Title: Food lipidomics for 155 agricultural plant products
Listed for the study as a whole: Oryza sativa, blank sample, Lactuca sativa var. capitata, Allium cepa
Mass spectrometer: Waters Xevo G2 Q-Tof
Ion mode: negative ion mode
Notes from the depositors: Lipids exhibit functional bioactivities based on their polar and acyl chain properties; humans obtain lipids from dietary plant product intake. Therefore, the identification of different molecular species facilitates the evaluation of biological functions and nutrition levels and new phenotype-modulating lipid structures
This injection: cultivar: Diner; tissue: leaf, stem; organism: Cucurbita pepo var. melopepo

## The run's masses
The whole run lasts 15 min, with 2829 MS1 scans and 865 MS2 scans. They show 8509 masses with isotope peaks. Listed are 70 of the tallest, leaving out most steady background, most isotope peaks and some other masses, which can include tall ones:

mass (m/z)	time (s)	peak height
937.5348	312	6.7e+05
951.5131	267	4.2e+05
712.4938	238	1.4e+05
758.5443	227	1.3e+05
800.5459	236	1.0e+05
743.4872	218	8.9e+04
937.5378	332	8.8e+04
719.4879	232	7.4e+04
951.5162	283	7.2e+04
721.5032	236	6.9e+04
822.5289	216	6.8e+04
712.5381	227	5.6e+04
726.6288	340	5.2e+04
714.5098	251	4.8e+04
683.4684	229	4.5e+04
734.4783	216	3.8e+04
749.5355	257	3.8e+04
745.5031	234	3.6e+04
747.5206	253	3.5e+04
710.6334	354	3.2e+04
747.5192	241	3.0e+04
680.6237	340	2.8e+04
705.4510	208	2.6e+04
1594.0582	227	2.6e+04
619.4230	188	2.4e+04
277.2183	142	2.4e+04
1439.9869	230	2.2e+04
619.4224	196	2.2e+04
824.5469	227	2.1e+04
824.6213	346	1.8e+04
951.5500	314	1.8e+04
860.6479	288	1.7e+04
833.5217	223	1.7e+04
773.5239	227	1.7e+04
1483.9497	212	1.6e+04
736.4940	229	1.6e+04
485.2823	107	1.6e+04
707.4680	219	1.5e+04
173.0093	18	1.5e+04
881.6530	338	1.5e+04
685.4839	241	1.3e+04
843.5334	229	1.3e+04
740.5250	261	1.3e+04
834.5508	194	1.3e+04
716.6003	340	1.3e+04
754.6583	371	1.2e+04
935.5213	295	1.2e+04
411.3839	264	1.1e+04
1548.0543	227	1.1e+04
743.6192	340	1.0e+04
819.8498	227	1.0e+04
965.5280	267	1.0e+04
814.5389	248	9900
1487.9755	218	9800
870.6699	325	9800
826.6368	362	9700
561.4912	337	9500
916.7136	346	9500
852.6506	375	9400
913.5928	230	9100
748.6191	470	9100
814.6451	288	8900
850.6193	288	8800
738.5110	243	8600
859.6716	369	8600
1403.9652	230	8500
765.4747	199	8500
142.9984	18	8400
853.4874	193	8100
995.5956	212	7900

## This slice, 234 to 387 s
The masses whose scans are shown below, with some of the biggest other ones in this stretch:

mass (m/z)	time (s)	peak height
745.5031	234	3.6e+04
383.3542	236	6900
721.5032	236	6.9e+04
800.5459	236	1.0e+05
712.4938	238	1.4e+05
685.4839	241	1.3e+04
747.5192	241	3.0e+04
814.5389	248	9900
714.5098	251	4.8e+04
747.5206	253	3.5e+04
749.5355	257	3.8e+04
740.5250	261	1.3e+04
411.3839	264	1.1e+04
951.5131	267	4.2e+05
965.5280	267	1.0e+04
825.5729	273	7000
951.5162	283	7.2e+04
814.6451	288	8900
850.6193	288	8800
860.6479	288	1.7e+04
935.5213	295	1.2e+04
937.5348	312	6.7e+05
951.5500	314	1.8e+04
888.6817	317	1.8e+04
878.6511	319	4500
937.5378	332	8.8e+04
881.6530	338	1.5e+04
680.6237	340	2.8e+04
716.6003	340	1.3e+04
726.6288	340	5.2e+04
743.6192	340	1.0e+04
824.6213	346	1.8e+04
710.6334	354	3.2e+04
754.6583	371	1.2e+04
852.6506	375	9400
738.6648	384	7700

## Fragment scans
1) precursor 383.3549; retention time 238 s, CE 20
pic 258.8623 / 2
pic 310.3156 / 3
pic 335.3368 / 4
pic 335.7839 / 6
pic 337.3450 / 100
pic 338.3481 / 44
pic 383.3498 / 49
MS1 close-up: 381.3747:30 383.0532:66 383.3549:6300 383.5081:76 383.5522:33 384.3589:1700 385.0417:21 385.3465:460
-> A weak lead: FA 24:0;O, C24H48O3, [M-H]-. This scan alone may not settle the call.
Peak assignments: 383.3498: precursor; 337.3450: C23H45O-

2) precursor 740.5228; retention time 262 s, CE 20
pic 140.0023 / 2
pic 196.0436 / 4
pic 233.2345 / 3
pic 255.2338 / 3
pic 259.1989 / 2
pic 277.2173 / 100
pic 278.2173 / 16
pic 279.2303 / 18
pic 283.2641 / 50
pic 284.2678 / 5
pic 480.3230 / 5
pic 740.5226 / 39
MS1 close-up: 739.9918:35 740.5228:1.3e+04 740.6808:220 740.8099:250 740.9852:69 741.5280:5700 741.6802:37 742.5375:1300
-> A weak lead: PE 36:3, C41H76NO8P, [M-H]-.
Peak assignments: 740.5226: precursor; 480.3230: C27H47NO4P-; 283.2641: C18H35O2-; 277.2173: C18H29O2-

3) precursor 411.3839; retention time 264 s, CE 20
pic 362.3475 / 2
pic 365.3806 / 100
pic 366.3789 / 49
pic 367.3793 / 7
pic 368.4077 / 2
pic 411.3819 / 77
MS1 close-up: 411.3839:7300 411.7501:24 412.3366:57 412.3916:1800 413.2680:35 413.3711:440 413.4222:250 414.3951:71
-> The ion is C26H51O3-. Class: Fatty Acyls. This scan alone may not settle the call.
Peak assignments: 411.3819: precursor; 365.3806: C25H49O-

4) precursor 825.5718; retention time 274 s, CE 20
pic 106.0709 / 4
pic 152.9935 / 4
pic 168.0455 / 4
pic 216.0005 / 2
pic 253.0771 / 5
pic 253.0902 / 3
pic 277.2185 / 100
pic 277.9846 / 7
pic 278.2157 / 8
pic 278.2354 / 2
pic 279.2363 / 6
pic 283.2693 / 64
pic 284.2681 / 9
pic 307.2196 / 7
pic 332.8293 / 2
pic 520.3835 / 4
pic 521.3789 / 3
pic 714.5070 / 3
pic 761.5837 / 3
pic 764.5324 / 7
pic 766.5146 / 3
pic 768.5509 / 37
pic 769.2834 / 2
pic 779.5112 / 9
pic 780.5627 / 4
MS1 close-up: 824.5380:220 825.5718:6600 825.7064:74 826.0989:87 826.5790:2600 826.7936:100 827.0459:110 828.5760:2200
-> Tentative composition C46H82O10P-.

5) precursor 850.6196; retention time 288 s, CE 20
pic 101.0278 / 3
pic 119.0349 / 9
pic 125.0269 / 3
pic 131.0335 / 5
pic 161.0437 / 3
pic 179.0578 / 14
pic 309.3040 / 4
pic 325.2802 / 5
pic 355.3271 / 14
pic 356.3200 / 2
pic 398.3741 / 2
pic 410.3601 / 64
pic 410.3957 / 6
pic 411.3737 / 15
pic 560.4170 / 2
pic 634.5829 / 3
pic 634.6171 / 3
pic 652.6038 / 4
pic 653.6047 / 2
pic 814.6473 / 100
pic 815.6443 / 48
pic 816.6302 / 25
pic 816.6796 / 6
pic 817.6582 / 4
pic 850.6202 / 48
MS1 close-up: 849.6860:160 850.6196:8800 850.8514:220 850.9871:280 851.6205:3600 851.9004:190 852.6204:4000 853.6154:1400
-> Tentative composition C46H89ClNO10-. The call may need more than this one scan.

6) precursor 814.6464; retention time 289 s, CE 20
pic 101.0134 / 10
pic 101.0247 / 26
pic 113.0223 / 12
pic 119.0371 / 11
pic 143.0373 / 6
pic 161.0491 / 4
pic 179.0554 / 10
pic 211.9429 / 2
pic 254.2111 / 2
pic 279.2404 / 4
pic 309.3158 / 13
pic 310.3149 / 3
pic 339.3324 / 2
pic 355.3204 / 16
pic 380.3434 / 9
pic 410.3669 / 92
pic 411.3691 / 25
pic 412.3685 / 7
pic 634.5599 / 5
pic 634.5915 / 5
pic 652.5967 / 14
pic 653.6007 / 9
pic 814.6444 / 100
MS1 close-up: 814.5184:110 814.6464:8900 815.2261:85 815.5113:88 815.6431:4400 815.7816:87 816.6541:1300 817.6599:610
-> Comes out with scan 5, and together they fit one molecule, C46H89NO10, as [M+Cl]- there and [M-H]- here. The ion is then C46H88NO10-.

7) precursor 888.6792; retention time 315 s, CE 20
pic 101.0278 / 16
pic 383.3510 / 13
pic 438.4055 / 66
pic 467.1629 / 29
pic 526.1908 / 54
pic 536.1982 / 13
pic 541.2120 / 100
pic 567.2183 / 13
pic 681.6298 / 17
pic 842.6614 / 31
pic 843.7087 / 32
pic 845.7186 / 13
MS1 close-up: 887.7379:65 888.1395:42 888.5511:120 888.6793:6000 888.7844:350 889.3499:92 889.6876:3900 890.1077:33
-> Tentative composition C49H94NO12-. This scan alone may not settle the call. Much of the strong signal is not assigned to this ion.

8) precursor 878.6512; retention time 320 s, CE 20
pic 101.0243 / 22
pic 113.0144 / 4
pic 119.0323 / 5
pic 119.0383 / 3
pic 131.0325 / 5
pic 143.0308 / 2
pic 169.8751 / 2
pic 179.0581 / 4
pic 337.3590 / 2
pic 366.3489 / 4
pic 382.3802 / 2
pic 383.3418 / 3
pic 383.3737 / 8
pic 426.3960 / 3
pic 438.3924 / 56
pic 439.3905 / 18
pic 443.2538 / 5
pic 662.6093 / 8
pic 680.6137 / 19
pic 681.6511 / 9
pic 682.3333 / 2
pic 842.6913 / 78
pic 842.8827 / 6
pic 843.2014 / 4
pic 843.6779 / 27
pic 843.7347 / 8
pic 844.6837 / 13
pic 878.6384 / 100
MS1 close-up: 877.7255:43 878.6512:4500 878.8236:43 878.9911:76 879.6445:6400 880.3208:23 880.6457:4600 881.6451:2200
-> The ion is C48H93ClNO10-. This scan alone may not settle the call.
Peak assignments: 878.6384: precursor; 681.6511: C47H85O2-; 680.6137: C43H83ClNO2-; 662.6093: C42H80NO4-; 438.3924: C27H52NO3-; 383.3418: C25H48Cl-; 101.0243: C4H5O3-

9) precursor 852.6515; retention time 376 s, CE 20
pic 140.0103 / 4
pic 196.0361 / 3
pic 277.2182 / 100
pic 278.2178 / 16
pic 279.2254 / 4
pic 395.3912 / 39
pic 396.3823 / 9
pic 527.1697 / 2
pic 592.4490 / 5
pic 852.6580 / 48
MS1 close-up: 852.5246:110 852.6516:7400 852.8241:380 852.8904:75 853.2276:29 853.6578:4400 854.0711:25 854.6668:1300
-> [M-H]- of PE 18:3_26:0, C49H92NO8P (rule-based lipid annotation). Chain lengths come from the fragments; sn-positions and double-bond positions are open.
Peak assignments: 852.6580: precursor; 592.4490: C35H63NO4P-; 396.3823: C25H50NO2-; 395.3912: C26H51O2-; 277.2182: C18H29O2-

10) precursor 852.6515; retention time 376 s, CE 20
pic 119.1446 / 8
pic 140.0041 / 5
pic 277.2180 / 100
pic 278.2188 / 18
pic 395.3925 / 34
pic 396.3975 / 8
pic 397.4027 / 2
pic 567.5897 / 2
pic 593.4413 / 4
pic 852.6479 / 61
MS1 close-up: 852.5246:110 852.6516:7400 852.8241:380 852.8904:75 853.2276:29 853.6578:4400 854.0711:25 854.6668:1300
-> Likely formula C49H92NO8P ([M-H]-, ion C49H91NO8P-). Class: Glycerophospholipids.
Peak assignments: 852.6479: precursor; 277.2180: C18H29O2-

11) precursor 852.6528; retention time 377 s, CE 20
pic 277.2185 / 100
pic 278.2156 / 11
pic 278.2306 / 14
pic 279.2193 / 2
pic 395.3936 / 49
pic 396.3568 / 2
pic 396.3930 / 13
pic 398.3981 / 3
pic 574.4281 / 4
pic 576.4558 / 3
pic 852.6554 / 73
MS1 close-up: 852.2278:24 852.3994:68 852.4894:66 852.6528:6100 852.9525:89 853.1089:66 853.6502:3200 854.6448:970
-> PE 44:3, C49H92NO8P, [M-H]- (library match).
Peak assignments: 852.6554: precursor; 277.2185: C18H29O2-

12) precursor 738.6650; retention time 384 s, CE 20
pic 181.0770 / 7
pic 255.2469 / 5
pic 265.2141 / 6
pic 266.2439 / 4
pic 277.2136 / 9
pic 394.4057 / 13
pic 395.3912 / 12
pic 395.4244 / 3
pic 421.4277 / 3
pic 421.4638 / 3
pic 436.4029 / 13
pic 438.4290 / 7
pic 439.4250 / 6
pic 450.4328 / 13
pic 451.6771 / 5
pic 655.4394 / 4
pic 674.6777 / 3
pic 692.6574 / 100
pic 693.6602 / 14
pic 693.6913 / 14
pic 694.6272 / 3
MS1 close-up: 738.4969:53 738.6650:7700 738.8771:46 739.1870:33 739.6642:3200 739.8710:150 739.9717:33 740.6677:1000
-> The ion is C45H88NO6-. Class: Sphingolipids.
Peak assignments: 692.6574: C44H86NO4-; 450.4328: C29H56NO2-; 438.4290: C28H56NO2-; 395.3912: C26H51O2-; 394.4057: C26H52NO-

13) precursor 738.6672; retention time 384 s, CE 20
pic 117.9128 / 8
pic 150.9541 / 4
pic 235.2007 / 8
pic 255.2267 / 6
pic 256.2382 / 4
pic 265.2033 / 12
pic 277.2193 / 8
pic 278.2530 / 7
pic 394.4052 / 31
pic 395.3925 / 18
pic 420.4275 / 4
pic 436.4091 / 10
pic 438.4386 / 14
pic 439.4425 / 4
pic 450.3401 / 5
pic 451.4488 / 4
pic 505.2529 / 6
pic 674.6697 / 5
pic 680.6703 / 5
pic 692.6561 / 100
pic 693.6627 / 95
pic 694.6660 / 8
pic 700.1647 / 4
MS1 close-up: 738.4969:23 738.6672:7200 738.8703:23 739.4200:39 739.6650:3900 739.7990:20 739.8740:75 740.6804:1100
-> The ion is C45H88NO6-. Class: Sphingolipids.
Peak assignments: 692.6561: C44H86NO4-; 451.4488: C30H59O2-; 394.4052: C26H52NO-; 265.2033: C13H29O5-

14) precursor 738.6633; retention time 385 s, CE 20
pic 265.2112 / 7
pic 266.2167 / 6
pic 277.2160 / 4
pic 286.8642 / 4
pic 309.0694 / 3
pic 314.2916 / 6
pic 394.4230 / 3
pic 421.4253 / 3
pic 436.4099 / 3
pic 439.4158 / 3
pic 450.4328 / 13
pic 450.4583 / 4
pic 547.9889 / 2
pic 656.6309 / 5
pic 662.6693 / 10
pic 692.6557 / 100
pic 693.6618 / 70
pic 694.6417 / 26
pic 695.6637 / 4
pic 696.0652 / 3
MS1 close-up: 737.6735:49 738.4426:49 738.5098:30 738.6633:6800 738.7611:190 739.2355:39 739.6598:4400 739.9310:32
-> The ion is C45H88NO6-.
Peak assignments: 692.6557: C44H86NO4-; 450.4328: C29H56NO2-; 277.2160: C18H29O2-

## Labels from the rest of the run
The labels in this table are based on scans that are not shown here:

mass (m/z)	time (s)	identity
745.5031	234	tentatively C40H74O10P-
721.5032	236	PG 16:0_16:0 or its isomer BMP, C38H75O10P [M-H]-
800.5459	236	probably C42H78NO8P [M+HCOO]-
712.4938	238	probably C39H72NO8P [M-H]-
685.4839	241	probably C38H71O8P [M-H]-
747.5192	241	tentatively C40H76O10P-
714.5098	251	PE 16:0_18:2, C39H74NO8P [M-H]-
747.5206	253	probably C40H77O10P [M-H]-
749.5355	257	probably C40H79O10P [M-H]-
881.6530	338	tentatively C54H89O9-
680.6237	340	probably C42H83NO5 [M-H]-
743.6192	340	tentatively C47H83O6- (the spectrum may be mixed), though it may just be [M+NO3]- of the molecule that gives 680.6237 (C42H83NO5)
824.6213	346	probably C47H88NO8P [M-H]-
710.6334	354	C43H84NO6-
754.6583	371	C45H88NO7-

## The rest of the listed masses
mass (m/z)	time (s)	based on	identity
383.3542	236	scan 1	tentatively FA 24:0;O, C24H48O3 [M-H]-
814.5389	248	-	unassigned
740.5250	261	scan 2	tentatively PE 36:3, C41H76NO8P [M-H]-
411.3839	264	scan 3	probably C26H51O3-
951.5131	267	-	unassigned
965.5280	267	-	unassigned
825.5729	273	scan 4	tentatively C46H82O10P-
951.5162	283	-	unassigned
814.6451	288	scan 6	probably C46H88NO10-, which with 860.6479 and 850.6193 fits [M-H]- of C46H89NO10
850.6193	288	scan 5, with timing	probably [M+Cl]- of the molecule that gives 814.6451 (C46H89NO10)
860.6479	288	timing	probably [M+HCOO]- of the molecule that gives 814.6451 (C46H89NO10)
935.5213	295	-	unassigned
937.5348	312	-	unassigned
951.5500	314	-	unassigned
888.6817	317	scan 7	tentatively C49H94NO12- (the spectrum may be mixed)
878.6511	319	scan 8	probably C48H93ClNO10-
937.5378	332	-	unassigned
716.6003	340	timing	probably [M+Cl]- of the molecule that gives 680.6237 (C42H83NO5)
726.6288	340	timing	probably [M+HCOO]- of the molecule that gives 680.6237 (C42H83NO5)
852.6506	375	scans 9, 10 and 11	PE 18:3_26:0, C49H92NO8P [M-H]-
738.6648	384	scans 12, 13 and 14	C45H88NO6-

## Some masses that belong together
- At 288 s, 3 masses probably come from one molecule, C46H89NO10: 814.6451 [M-H]-, 860.6479 [M+HCOO]- and 850.6193 [M+Cl]-.
- At 340 s, 3 masses probably come from one molecule, C42H83NO5: 680.6237 [M-H]-, 726.6288 [M+HCOO]- and 716.6003 [M+Cl]-.